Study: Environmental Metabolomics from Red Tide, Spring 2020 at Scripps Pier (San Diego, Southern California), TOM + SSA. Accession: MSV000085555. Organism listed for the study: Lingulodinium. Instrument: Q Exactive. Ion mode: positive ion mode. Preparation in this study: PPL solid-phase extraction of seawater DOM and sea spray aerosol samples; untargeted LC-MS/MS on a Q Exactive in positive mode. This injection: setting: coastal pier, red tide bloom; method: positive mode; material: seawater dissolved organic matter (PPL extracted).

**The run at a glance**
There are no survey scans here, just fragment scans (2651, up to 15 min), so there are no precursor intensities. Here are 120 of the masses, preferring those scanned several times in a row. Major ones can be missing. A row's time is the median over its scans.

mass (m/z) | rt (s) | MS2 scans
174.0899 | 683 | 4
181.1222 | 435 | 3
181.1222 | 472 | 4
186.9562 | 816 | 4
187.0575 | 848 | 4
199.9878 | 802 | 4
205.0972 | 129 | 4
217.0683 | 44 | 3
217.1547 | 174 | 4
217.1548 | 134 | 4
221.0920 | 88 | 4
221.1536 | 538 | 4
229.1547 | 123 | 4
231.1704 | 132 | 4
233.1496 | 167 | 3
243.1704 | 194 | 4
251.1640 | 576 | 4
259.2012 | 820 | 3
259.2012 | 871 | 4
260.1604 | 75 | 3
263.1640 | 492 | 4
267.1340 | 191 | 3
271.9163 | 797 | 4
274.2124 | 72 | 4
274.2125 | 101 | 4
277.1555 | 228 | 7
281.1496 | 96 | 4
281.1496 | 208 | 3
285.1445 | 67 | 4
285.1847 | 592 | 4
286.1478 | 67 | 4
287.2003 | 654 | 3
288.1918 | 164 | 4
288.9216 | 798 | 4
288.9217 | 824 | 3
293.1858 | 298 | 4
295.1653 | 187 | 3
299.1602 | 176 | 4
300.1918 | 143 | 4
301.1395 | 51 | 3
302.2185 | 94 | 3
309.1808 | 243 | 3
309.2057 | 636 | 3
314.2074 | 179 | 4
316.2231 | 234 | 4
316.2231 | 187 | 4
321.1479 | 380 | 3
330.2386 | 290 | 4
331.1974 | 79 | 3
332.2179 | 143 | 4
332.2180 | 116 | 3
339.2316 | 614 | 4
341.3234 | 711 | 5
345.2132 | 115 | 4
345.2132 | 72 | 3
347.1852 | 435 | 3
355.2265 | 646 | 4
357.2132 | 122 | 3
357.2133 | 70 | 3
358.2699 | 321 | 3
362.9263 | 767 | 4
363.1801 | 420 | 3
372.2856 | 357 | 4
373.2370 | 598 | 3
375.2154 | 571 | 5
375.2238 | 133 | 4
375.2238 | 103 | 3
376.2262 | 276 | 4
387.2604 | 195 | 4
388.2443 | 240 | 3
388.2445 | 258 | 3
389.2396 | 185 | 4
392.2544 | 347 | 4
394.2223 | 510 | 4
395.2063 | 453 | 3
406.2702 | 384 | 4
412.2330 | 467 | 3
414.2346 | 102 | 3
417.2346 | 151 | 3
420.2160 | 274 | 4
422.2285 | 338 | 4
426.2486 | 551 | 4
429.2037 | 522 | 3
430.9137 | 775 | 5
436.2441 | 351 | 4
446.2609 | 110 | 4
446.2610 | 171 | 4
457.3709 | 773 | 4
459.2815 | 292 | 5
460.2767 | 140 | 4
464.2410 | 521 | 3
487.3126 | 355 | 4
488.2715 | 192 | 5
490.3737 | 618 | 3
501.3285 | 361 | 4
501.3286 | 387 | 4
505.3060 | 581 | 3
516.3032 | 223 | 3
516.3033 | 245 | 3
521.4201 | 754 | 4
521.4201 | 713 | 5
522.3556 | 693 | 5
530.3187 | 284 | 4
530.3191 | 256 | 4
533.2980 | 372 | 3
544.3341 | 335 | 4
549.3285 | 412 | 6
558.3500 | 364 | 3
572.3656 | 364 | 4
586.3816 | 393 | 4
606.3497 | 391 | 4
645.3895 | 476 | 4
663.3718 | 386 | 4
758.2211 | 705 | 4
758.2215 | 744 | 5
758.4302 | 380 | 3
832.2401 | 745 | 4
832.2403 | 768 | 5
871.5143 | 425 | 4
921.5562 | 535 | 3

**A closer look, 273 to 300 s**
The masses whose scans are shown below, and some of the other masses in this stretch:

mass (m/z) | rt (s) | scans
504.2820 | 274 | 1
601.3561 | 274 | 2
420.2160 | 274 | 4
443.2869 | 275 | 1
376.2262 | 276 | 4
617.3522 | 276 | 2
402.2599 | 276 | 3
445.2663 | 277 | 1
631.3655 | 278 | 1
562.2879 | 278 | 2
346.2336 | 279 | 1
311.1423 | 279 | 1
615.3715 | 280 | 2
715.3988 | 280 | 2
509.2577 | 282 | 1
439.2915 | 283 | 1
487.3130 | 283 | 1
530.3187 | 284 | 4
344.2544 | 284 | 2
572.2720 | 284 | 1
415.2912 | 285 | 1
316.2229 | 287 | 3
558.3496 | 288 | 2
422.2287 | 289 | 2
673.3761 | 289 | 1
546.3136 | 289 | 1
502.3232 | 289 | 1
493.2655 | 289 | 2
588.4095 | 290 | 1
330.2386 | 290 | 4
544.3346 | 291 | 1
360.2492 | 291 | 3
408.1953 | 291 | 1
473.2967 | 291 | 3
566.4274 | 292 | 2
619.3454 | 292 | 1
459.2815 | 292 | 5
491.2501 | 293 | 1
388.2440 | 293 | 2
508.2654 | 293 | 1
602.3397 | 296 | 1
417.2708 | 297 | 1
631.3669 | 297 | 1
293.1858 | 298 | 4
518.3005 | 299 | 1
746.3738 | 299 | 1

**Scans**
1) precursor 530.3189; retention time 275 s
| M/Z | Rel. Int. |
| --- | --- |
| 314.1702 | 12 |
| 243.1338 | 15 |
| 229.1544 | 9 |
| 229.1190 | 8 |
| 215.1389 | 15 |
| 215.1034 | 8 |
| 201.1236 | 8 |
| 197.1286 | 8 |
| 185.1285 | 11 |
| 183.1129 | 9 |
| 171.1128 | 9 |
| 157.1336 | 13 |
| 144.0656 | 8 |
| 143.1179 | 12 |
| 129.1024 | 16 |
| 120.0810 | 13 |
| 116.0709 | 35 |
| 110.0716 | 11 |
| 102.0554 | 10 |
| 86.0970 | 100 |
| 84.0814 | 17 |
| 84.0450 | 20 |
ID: Tentative composition C24H44N5O8+. This scan alone may not settle the call. Confidence 0.73.
Peaks:
  84.0450 = C4H6NO+
  84.0814 = C5H10N+
  86.0970 = C5H12N+
  102.0554 = C4H8NO2+
  110.0716 = C5H8N3+
  116.0709 = C5H10NO2+
  143.1179 = C7H15N2O+
  144.0656 = C6H10NO3+
  157.1336 = C8H17N2O+
  171.1128 = C8H15N2O2+
  183.1129 = C9H15N2O2+
  185.1285 = C9H17N2O2+
  197.1286 = C10H17N2O2+
  201.1236 = C9H17N2O3+
  215.1034 = C9H15N2O4+
  215.1389 = C10H19N2O3+
  229.1190 = C10H17N2O4+
  229.1544 = C11H21N2O3+
  243.1338 = C11H19N2O4+

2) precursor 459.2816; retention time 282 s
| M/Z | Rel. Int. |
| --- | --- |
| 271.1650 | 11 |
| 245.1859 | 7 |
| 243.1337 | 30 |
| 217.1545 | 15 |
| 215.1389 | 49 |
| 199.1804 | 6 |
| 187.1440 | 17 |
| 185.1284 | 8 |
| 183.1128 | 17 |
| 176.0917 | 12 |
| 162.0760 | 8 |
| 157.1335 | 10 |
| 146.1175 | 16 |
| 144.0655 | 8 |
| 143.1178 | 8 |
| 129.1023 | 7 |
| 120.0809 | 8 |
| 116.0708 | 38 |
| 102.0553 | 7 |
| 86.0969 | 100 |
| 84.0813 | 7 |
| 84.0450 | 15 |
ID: Tentative composition C21H39N4O7+. Confidence 0.55.
Peaks:
  84.0450 = C4H6NO+
  84.0813 = C5H10N+
  86.0969 = C5H12N+
  102.0553 = C4H8NO2+
  116.0708 = C5H10NO2+
  143.1178 = C7H15N2O+
  144.0655 = C6H10NO3+
  146.1175 = C7H16NO2+
  157.1335 = C8H17N2O+
  162.0760 = C6H12NO4+
  176.0917 = C7H14NO4+
  183.1128 = C9H15N2O2+
  185.1284 = C9H17N2O2+
  187.1440 = C9H19N2O2+
  199.1804 = C11H23N2O+
  215.1389 = C10H19N2O3+
  217.1545 = C10H21N2O3+
  243.1337 = C11H19N2O4+
  245.1859 = C12H25N2O3+
  271.1650 = C13H23N2O4+

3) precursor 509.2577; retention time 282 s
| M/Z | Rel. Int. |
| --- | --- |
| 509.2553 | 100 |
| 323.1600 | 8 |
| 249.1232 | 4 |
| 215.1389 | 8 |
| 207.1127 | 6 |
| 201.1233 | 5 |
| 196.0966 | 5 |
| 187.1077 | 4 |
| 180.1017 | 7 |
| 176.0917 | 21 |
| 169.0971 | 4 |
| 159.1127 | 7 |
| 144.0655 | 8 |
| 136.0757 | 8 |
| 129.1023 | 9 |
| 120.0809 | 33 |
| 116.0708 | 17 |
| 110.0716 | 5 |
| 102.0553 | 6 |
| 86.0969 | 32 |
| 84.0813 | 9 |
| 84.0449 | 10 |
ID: Low-mass fragments fit 169.0971 C8H13N2O2+, 159.1127 C7H15N2O2+, 144.0655 C6H10NO3+, 136.0757 C8H10NO+, 116.0708 C5H10NO2+, 110.0716 C5H8N3+, 102.0553 C4H8NO2+, 86.0969 C5H12N+, 84.0813 C5H10N+, 84.0449 C4H6NO+. Often a marker: 136.0757 (tyrosine immonium), 86.0969 (leucine or isoleucine immonium), 84.0813 (lysine or pipecolate immonium); isomers are possible.

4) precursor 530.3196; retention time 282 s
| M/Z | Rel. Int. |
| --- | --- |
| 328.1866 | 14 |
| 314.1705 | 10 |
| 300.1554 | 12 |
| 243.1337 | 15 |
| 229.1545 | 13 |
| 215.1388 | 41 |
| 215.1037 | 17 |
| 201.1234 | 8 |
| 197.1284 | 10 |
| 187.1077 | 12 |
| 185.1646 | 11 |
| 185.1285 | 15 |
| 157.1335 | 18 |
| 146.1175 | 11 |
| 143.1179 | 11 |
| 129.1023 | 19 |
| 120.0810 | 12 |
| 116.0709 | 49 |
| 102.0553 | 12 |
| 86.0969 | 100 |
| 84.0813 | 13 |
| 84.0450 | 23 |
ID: Tentative composition C24H44N5O8+. This scan alone may not settle the call. Confidence 0.72.
Peaks:
  84.0450 = C4H6NO+
  84.0813 = C5H10N+
  86.0969 = C5H12N+
  102.0553 = C4H8NO2+
  116.0709 = C5H10NO2+
  143.1179 = C7H15N2O+
  146.1175 = C7H16NO2+
  157.1335 = C8H17N2O+
  185.1285 = C9H17N2O2+
  185.1646 = C10H21N2O+
  187.1077 = C8H15N2O3+
  197.1284 = C10H17N2O2+
  201.1234 = C9H17N2O3+
  215.1037 = C9H15N2O4+
  215.1388 = C10H19N2O3+
  229.1545 = C11H21N2O3+
  243.1337 = C11H19N2O4+
  300.1554 = C13H22N3O5+
  314.1705 = C14H24N3O5+
  328.1866 = C15H26N3O5+

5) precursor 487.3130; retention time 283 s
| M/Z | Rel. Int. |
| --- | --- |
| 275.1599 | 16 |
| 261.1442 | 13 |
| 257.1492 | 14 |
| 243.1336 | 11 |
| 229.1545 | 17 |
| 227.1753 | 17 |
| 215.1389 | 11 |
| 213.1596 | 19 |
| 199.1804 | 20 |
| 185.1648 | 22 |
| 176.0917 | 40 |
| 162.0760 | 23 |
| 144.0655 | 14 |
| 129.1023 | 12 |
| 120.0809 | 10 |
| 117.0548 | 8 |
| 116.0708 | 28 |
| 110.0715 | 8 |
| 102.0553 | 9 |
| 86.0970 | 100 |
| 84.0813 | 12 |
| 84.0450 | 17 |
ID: Tentative composition C23H43N4O7+. Confidence 0.51.
Peaks:
  84.0450 = C4H6NO+
  84.0813 = C5H10N+
  86.0970 = C5H12N+
  102.0553 = C4H8NO2+
  110.0715 = C5H8N3+
  116.0708 = C5H10NO2+
  117.0548 = C5H9O3+
  144.0655 = C6H10NO3+
  162.0760 = C6H12NO4+
  176.0917 = C7H14NO4+
  185.1648 = C10H21N2O+
  199.1804 = C11H23N2O+
  213.1596 = C11H21N2O2+
  215.1389 = C10H19N2O3+
  227.1753 = C12H23N2O2+
  229.1545 = C11H21N2O3+
  243.1336 = C11H19N2O4+
  257.1492 = C12H21N2O4+
  261.1442 = C11H21N2O5+
  275.1599 = C12H23N2O5+

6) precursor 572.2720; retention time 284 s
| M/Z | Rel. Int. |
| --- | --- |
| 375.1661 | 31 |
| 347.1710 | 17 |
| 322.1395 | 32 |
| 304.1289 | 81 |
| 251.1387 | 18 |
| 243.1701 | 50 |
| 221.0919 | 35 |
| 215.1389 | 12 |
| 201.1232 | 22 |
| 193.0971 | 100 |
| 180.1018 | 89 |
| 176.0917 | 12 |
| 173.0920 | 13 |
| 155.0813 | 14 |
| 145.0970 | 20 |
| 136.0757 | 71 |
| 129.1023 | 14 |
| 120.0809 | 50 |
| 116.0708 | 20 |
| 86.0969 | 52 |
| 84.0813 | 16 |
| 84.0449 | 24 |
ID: Low-mass fragments fit 173.0920 C7H13N2O3+, 155.0813 C7H11N2O2+, 145.0970 C6H13N2O2+, 136.0757 C8H10NO+, 116.0708 C5H10NO2+, 86.0969 C5H12N+, 84.0813 C5H10N+, 84.0449 C4H6NO+. Often a marker: 136.0757 (tyrosine immonium), 86.0969 (leucine or isoleucine immonium), 84.0813 (lysine or pipecolate immonium); isomers are possible.

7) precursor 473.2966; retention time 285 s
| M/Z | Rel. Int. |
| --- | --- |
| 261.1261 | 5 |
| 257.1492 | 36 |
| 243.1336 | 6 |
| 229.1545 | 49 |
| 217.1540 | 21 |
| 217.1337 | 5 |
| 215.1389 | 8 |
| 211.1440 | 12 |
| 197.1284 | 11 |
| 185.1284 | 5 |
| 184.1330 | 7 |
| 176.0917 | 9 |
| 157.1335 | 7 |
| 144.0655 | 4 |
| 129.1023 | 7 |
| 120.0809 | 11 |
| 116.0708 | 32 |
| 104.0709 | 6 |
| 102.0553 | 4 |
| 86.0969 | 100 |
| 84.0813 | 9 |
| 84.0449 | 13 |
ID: C22H41N4O7+; most likely C22H40N4O7 as [M+H]+. No structure assigned. This scan alone may not settle the call. Confidence 0.92.
Peaks:
  84.0449 = C4H6NO+
  84.0813 = C5H10N+
  86.0969 = C5H12N+
  102.0553 = C4H8NO2+
  104.0709 = C4H10NO2+
  116.0708 = C5H10NO2+
  144.0655 = C6H10NO3+
  157.1335 = C8H17N2O+
  176.0917 = C7H14NO4+
  184.1330 = C10H18NO2+
  185.1284 = C9H17N2O2+
  197.1284 = C10H17N2O2+
  211.1440 = C11H19N2O2+
  215.1389 = C10H19N2O3+
  217.1337 = C13H17N2O+
  217.1540 = C10H21N2O3+
  229.1545 = C11H21N2O3+
  243.1336 = C11H19N2O4+
  257.1492 = C12H21N2O4+

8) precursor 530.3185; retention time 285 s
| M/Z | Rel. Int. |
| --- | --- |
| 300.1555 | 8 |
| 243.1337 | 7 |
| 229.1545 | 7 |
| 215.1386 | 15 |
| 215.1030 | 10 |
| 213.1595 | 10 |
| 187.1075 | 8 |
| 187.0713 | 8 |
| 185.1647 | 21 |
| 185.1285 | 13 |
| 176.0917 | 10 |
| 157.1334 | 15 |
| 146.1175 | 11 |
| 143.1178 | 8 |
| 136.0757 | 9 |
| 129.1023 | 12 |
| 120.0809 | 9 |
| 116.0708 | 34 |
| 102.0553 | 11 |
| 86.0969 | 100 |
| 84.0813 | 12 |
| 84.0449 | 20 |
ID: Tentative composition C24H44N5O8+. This scan alone may not settle the call. Confidence 0.76.
Peaks:
  84.0449 = C4H6NO+
  84.0813 = C5H10N+
  86.0969 = C5H12N+
  102.0553 = C4H8NO2+
  116.0708 = C5H10NO2+
  136.0757 = C8H10NO+
  143.1178 = C7H15N2O+
  146.1175 = C7H16NO2+
  157.1334 = C8H17N2O+
  176.0917 = C7H14NO4+
  185.1285 = C9H17N2O2+
  185.1647 = C10H21N2O+
  187.0713 = C7H11N2O4+
  187.1075 = C8H15N2O3+
  213.1595 = C11H21N2O2+
  215.1030 = C9H15N2O4+
  215.1386 = C10H19N2O3+
  229.1545 = C11H21N2O3+
  243.1337 = C11H19N2O4+
  300.1555 = C13H22N3O5+

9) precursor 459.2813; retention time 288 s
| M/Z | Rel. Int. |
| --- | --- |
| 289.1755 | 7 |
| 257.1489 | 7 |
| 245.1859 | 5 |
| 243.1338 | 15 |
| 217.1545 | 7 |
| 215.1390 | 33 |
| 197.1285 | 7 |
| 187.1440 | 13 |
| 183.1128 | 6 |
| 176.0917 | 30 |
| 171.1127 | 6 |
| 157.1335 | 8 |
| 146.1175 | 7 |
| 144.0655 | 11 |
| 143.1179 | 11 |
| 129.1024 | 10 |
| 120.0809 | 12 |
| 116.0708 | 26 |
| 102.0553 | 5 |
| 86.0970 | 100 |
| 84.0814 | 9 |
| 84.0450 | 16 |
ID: Tentative composition C21H39N4O7+. Confidence 0.55.
Peaks:
  84.0450 = C4H6NO+
  84.0814 = C5H10N+
  86.0970 = C5H12N+
  102.0553 = C4H8NO2+
  116.0708 = C5H10NO2+
  143.1179 = C7H15N2O+
  144.0655 = C6H10NO3+
  146.1175 = C7H16NO2+
  157.1335 = C8H17N2O+
  171.1127 = C8H15N2O2+
  176.0917 = C7H14NO4+
  183.1128 = C9H15N2O2+
  187.1440 = C9H19N2O2+
  197.1285 = C10H17N2O2+
  215.1390 = C10H19N2O3+
  217.1545 = C10H21N2O3+
  243.1338 = C11H19N2O4+
  245.1859 = C12H25N2O3+
  257.1489 = C12H21N2O4+
  289.1755 = C13H25N2O5+

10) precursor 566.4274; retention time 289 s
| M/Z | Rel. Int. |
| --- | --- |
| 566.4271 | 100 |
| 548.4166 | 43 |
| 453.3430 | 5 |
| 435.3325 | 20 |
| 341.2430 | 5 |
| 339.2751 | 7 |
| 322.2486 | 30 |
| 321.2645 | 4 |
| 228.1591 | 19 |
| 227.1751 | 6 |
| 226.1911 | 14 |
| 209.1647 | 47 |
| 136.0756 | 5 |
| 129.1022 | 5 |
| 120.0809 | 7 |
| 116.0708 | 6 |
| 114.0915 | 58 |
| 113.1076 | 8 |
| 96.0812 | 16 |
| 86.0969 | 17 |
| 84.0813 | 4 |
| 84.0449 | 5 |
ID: [M+H]+ of C30H55N5O5; best candidate, uncertain: O=C1CCCCCNC(=O)CCCCCNC(=O)CCCCCNC(=O)CCCCCNC(=O)CCCCCN1. Confidence 0.57.
Ranked candidates for C30H55N5O5 [M+H]+:
  O=C1CCCCCNC(=O)CCCCCNC(=O)CCCCCNC(=O)CCCCCNC(=O)CCCCCN1 0.57
  other 0.43
Peaks:
  84.0449 = C4H6NO+
  84.0813 = C5H10N+
  86.0969 = C5H12N+
  96.0812 = C6H10N+
  113.1076 = C6H13N2+
  114.0915 = C6H12NO+
  116.0708 = C5H10NO2+
  136.0756 = C8H10NO+
  209.1647 = C12H21N2O+
  226.1911 = C12H24N3O+
  227.1751 = C12H23N2O2+
  228.1591 = C12H22NO3+
  322.2486 = C18H32N3O2+
  339.2751 = C18H35N4O2+
  341.2430 = C18H33N2O4+
  435.3325 = C24H43N4O3+
  453.3430 = C24H45N4O4+
  548.4166 = C30H54N5O4+
  566.4271 = precursor

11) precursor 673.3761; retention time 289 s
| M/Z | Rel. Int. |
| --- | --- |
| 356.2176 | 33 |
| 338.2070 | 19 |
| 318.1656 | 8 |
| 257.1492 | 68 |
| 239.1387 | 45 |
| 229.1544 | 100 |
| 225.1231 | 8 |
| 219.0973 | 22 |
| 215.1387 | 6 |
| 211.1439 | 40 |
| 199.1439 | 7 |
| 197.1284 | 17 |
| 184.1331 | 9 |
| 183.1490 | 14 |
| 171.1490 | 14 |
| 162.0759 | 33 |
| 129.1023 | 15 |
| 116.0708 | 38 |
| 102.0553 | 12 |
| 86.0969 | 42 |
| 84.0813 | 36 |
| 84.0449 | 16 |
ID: C30H53N6O11+; most likely C30H52N6O11 as [M+H]+. No structure assigned. Confidence 0.81.
Peaks:
  84.0449 = C4H6NO+
  84.0813 = C5H10N+
  86.0969 = C5H12N+
  102.0553 = C4H8NO2+
  116.0708 = C5H10NO2+
  162.0759 = C6H12NO4+
  171.1490 = C9H19N2O+
  183.1490 = C10H19N2O+
  184.1331 = C10H18NO2+
  197.1284 = C10H17N2O2+
  199.1439 = C10H19N2O2+
  211.1439 = C11H19N2O2+
  215.1387 = C10H19N2O3+
  219.0973 = C8H15N2O5+
  225.1231 = C11H17N2O3+
  229.1544 = C11H21N2O3+
  239.1387 = C12H19N2O3+
  257.1492 = C12H21N2O4+
  318.1656 = C13H24N3O6+
  338.2070 = C17H28N3O4+
  356.2176 = C17H30N3O5+

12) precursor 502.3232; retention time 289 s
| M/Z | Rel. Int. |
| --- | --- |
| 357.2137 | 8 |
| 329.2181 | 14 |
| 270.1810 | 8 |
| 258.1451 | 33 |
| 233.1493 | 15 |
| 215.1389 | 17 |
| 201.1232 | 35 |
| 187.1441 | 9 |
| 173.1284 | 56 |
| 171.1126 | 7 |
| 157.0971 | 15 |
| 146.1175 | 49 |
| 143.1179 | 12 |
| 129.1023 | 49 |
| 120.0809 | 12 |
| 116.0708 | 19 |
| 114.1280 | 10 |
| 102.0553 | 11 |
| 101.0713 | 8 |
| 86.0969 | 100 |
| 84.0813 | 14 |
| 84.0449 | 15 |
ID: C23H44N5O7+; most likely C23H43N5O7 as [M+H]+. No structure assigned. Confidence 0.82.
Peaks:
  84.0449 = C4H6NO+
  84.0813 = C5H10N+
  86.0969 = C5H12N+
  101.0713 = C4H9N2O+
  102.0553 = C4H8NO2+
  114.1280 = C7H16N+
  116.0708 = C5H10NO2+
  143.1179 = C7H15N2O+
  146.1175 = C7H16NO2+
  157.0971 = C7H13N2O2+
  171.1126 = C8H15N2O2+
  173.1284 = C8H17N2O2+
  187.1441 = C9H19N2O2+
  201.1232 = C9H17N2O3+
  215.1389 = C10H19N2O3+
  233.1493 = C10H21N2O4+
  258.1451 = C11H20N3O4+
  270.1810 = C13H24N3O3+
  329.2181 = C15H29N4O4+
  357.2137 = C16H29N4O5+

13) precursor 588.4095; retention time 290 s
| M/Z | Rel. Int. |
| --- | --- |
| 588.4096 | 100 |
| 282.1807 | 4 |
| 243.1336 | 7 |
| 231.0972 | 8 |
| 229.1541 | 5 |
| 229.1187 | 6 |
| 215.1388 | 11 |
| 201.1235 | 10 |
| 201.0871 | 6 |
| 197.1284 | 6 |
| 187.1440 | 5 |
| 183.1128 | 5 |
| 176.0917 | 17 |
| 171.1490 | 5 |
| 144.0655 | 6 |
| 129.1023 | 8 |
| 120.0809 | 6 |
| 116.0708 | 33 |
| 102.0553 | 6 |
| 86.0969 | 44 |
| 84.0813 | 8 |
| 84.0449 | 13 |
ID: Elutes with scan 10, and the two masses fit one molecule, C30H55N5O5, as [M+H]+ there and [M+Na]+ here. [M+Na]+ of C30H55N5O5; best candidate, uncertain: O=C1CCCCCNC(=O)CCCCCNC(=O)CCCCCNC(=O)CCCCCNC(=O)CCCCCN1. Another ion of the same compound would help confirm this. Confidence 0.53.
Peaks:
  84.0449 = C4H6NO+
  84.0813 = C5H10N+
  86.0969 = C5H12N+
  102.0553 = C4H8NO2+
  116.0708 = C5H10NO2+
  144.0655 = C6H10NO3+
  171.1490 = C9H19N2O+
  183.1128 = C9H15N2O2+
  187.1440 = C9H19N2O2+
  197.1284 = C10H17N2O2+
  201.0871 = C8H13N2O4+
  201.1235 = C9H17N2O3+
  215.1388 = C10H19N2O3+
  229.1187 = C10H17N2O4+
  229.1541 = C11H21N2O3+
  231.0972 = C9H15N2O5+
  243.1336 = C11H19N2O4+
  282.1807 = C14H24N3O3+
  588.4096 = precursor

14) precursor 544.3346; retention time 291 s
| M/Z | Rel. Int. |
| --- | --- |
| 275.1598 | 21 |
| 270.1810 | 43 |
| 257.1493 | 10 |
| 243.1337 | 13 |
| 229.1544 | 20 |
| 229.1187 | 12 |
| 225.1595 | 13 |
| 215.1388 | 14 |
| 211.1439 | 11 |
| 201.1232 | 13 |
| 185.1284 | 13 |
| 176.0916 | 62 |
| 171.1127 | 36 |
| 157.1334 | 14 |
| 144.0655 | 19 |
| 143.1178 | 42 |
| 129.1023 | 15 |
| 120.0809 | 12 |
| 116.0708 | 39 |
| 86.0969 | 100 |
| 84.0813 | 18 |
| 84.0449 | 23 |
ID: C25H46N5O8+; most likely C25H45N5O8 as [M+H]+. No structure assigned. This scan alone may not settle the call. Confidence 0.76.
Peaks:
  84.0449 = C4H6NO+
  84.0813 = C5H10N+
  86.0969 = C5H12N+
  116.0708 = C5H10NO2+
  143.1178 = C7H15N2O+
  144.0655 = C6H10NO3+
  157.1334 = C8H17N2O+
  171.1127 = C8H15N2O2+
  176.0916 = C7H14NO4+
  185.1284 = C9H17N2O2+
  201.1232 = C9H17N2O3+
  211.1439 = C11H19N2O2+
  215.1388 = C10H19N2O3+
  225.1595 = C12H21N2O2+
  229.1187 = C10H17N2O4+
  229.1544 = C11H21N2O3+
  243.1337 = C11H19N2O4+
  257.1493 = C12H21N2O4+
  270.1810 = C13H24N3O3+
  275.1598 = C12H23N2O5+

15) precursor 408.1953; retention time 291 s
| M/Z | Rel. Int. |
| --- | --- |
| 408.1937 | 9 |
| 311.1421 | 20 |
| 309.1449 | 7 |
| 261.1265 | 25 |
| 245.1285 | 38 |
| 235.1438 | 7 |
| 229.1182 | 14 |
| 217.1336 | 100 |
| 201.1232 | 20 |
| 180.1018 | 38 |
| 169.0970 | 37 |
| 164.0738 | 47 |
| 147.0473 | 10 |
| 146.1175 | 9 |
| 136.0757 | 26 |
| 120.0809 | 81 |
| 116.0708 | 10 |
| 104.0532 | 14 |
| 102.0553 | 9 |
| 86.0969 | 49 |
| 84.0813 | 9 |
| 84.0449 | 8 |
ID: Ranked ion formulas (unconfirmed): C20H30N3O4S+, score 0.41. Low-mass fragments fit 169.0970 C8H13N2O2+, 146.1175 C7H16NO2+, 136.0757 C8H10NO+, 116.0708 C5H10NO2+, 102.0553 C4H8NO2+, 86.0969 C5H12N+, 84.0813 C5H10N+, 84.0449 C4H6NO+. Often a marker: 136.0757 (tyrosine immonium), 86.0969 (leucine or isoleucine immonium); isomers are possible.

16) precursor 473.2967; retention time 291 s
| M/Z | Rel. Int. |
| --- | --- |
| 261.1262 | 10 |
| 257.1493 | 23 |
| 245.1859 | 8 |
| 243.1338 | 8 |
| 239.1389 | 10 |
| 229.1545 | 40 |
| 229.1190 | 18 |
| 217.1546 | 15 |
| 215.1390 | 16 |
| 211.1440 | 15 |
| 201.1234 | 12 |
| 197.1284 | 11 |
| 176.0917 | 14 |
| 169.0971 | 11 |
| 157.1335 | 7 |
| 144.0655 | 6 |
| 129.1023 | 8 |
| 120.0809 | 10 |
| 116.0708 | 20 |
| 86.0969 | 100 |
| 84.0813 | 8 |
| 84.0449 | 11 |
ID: C22H41N4O7+; most likely C22H40N4O7 as [M+H]+. No structure assigned. This scan alone may not settle the call. Confidence 0.92.
Peaks:
  84.0449 = C4H6NO+
  84.0813 = C5H10N+
  86.0969 = C5H12N+
  116.0708 = C5H10NO2+
  144.0655 = C6H10NO3+
  157.1335 = C8H17N2O+
  169.0971 = C8H13N2O2+
  176.0917 = C7H14NO4+
  197.1284 = C10H17N2O2+
  201.1234 = C9H17N2O3+
  211.1440 = C11H19N2O2+
  215.1390 = C10H19N2O3+
  217.1546 = C10H21N2O3+
  229.1190 = C10H17N2O4+
  229.1545 = C11H21N2O3+
  239.1389 = C12H19N2O3+
  243.1338 = C11H19N2O4+
  245.1859 = C12H25N2O3+
  257.1493 = C12H21N2O4+

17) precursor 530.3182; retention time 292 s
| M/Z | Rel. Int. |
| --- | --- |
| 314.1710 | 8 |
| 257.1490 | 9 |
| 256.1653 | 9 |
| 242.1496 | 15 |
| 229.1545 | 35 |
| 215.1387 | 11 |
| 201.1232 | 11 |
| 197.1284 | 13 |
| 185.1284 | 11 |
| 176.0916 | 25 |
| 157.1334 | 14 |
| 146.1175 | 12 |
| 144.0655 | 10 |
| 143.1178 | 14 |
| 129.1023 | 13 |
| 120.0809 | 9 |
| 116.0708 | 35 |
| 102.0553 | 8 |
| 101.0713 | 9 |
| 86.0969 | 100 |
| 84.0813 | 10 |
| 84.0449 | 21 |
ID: Tentative composition C24H44N5O8+. This scan alone may not settle the call. Confidence 0.76.
Peaks:
  84.0449 = C4H6NO+
  84.0813 = C5H10N+
  86.0969 = C5H12N+
  101.0713 = C4H9N2O+
  102.0553 = C4H8NO2+
  116.0708 = C5H10NO2+
  143.1178 = C7H15N2O+
  144.0655 = C6H10NO3+
  146.1175 = C7H16NO2+
  157.1334 = C8H17N2O+
  176.0916 = C7H14NO4+
  185.1284 = C9H17N2O2+
  197.1284 = C10H17N2O2+
  201.1232 = C9H17N2O3+
  215.1387 = C10H19N2O3+
  229.1545 = C11H21N2O3+
  242.1496 = C11H20N3O3+
  256.1653 = C12H22N3O3+
  257.1490 = C12H21N2O4+
  314.1710 = C14H24N3O5+

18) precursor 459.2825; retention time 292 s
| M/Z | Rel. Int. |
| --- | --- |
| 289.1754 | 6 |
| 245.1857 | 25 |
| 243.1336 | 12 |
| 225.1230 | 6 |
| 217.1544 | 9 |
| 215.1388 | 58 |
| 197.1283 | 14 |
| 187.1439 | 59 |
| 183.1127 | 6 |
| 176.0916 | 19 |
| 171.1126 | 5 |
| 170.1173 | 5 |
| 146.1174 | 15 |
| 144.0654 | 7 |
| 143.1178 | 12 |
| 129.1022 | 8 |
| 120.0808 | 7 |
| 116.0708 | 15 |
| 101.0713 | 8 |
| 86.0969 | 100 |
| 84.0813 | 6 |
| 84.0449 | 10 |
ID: Tentative composition C21H39N4O7+. Confidence 0.55.
Peaks:
  84.0449 = C4H6NO+
  84.0813 = C5H10N+
  86.0969 = C5H12N+
  101.0713 = C4H9N2O+
  116.0708 = C5H10NO2+
  143.1178 = C7H15N2O+
  144.0654 = C6H10NO3+
  146.1174 = C7H16NO2+
  170.1173 = C9H16NO2+
  171.1126 = C8H15N2O2+
  176.0916 = C7H14NO4+
  183.1127 = C9H15N2O2+
  187.1439 = C9H19N2O2+
  197.1283 = C10H17N2O2+
  215.1388 = C10H19N2O3+
  217.1544 = C10H21N2O3+
  225.1230 = C11H17N2O3+
  243.1336 = C11H19N2O4+
  245.1857 = C12H25N2O3+
  289.1754 = C13H25N2O5+

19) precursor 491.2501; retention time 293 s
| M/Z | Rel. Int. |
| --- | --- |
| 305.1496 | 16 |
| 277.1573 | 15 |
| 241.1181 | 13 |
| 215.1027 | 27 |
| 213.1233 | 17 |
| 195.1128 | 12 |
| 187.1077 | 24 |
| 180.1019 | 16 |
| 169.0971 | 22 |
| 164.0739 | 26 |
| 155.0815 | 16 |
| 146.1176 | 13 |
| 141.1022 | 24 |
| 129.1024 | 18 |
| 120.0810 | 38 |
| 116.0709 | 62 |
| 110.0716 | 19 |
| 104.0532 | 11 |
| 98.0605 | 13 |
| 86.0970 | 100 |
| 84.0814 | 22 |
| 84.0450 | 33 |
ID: Tentative composition C24H35N4O7+. Confidence 0.57.
Peaks:
  84.0450 = C4H6NO+
  84.0814 = C5H10N+
  86.0970 = C5H12N+
  98.0605 = C5H8NO+
  110.0716 = C5H8N3+
  116.0709 = C5H10NO2+
  141.1022 = C7H13N2O+
  146.1176 = C7H16NO2+
  155.0815 = C7H11N2O2+
  169.0971 = C8H13N2O2+
  180.1019 = C10H14NO2+
  187.1077 = C8H15N2O3+
  195.1128 = C10H15N2O2+
  213.1233 = C10H17N2O3+
  215.1027 = C9H15N2O4+
  241.1181 = C11H17N2O4+
  277.1573 = C18H19N3+•
  305.1496 = C16H21N2O4+

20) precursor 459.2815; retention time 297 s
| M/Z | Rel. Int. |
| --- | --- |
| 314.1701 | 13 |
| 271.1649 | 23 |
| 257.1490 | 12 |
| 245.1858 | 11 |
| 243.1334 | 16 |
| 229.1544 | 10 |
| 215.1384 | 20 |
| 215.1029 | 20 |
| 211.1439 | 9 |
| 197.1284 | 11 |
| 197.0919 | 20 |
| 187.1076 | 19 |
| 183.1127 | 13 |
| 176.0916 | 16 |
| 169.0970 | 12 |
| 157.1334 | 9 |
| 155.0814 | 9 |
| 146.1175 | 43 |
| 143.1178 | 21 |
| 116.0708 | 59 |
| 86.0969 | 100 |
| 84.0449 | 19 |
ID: Tentative composition C21H39N4O7+. Confidence 0.55.
Peaks:
  84.0449 = C4H6NO+
  86.0969 = C5H12N+
  116.0708 = C5H10NO2+
  143.1178 = C7H15N2O+
  146.1175 = C7H16NO2+
  155.0814 = C7H11N2O2+
  157.1334 = C8H17N2O+
  169.0970 = C8H13N2O2+
  176.0916 = C7H14NO4+
  183.1127 = C9H15N2O2+
  187.1076 = C8H15N2O3+
  197.0919 = C9H13N2O3+
  197.1284 = C10H17N2O2+
  211.1439 = C11H19N2O2+
  215.1029 = C9H15N2O4+
  215.1384 = C10H19N2O3+
  229.1544 = C11H21N2O3+
  243.1334 = C11H19N2O4+
  245.1858 = C12H25N2O3+
  257.1490 = C12H21N2O4+
  271.1649 = C13H23N2O4+

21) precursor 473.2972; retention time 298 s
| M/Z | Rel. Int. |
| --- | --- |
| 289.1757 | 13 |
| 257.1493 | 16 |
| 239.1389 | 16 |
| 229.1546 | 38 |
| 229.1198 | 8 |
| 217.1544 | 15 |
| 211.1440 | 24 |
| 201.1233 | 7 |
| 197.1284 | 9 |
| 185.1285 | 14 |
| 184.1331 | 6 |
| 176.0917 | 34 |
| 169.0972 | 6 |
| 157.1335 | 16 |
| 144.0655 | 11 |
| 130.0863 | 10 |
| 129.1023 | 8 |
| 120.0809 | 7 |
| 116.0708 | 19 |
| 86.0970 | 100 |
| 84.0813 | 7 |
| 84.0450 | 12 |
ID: C22H41N4O7+; most likely C22H40N4O7 as [M+H]+. No structure assigned. This scan alone may not settle the call. Confidence 0.91.
Peaks:
  84.0450 = C4H6NO+
  84.0813 = C5H10N+
  86.0970 = C5H12N+
  116.0708 = C5H10NO2+
  130.0863 = C6H12NO2+
  144.0655 = C6H10NO3+
  157.1335 = C8H17N2O+
  169.0972 = C8H13N2O2+
  176.0917 = C7H14NO4+
  184.1331 = C10H18NO2+
  185.1285 = C9H17N2O2+
  197.1284 = C10H17N2O2+
  201.1233 = C9H17N2O3+
  211.1440 = C11H19N2O2+
  217.1544 = C10H21N2O3+
  229.1546 = C11H21N2O3+
  239.1389 = C12H19N2O3+
  257.1493 = C12H21N2O4+
  289.1757 = C13H25N2O5+

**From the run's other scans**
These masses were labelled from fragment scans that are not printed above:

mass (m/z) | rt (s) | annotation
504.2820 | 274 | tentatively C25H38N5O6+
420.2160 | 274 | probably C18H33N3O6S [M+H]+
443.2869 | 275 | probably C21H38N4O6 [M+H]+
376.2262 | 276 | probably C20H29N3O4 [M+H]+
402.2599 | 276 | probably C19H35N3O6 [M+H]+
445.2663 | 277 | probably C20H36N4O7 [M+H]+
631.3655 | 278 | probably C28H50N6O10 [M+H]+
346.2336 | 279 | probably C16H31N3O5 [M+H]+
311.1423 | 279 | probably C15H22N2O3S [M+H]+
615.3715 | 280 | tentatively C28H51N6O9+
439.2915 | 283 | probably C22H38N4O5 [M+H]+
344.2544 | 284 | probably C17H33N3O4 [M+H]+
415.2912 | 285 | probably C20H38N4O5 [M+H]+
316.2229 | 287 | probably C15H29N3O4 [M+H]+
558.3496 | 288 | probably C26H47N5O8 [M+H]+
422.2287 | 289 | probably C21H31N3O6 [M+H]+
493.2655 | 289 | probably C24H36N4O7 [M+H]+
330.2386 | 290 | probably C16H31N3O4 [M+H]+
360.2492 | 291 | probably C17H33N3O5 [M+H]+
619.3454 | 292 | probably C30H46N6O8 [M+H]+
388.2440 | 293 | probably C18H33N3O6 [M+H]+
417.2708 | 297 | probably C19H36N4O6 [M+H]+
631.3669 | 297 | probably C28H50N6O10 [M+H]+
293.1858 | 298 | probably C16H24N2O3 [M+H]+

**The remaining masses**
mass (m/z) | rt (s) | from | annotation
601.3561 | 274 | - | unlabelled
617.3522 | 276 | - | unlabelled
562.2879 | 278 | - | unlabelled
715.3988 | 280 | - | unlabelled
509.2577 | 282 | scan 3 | unlabelled
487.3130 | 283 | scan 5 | tentatively C23H43N4O7+
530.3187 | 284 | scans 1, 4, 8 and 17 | tentatively C24H44N5O8+
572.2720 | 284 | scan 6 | unlabelled
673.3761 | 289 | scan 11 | probably C30H52N6O11 [M+H]+
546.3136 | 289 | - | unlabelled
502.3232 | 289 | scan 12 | probably C23H43N5O7 [M+H]+
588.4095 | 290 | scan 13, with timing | probably [M+Na]+ of the molecule that gives 566.4274 (C30H55N5O5), usually a lab contaminant
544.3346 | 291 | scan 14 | probably C25H45N5O8 [M+H]+
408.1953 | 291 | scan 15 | unlabelled
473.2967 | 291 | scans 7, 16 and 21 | probably C22H40N4O7 [M+H]+
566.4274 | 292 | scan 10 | tentatively O=C1CCCCCNC(=O)CCCCCNC(=O)CCCCCNC(=O)CCCCCNC(=O)CCCCCN1, C30H55N5O5 [M+H]+, usually a lab contaminant
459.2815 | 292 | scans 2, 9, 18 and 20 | tentatively C21H39N4O7+
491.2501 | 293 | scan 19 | tentatively C24H35N4O7+
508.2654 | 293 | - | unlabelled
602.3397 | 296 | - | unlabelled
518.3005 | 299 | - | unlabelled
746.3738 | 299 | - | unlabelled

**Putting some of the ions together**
- At 292 s, 2 masses probably come from one molecule, tentatively O=C1CCCCCNC(=O)CCCCCNC(=O)CCCCCNC(=O)CCCCCNC(=O)CCCCCN1 (C30H55N5O5), usually a lab contaminant: 566.4274 [M+H]+ and 588.4095 [M+Na]+.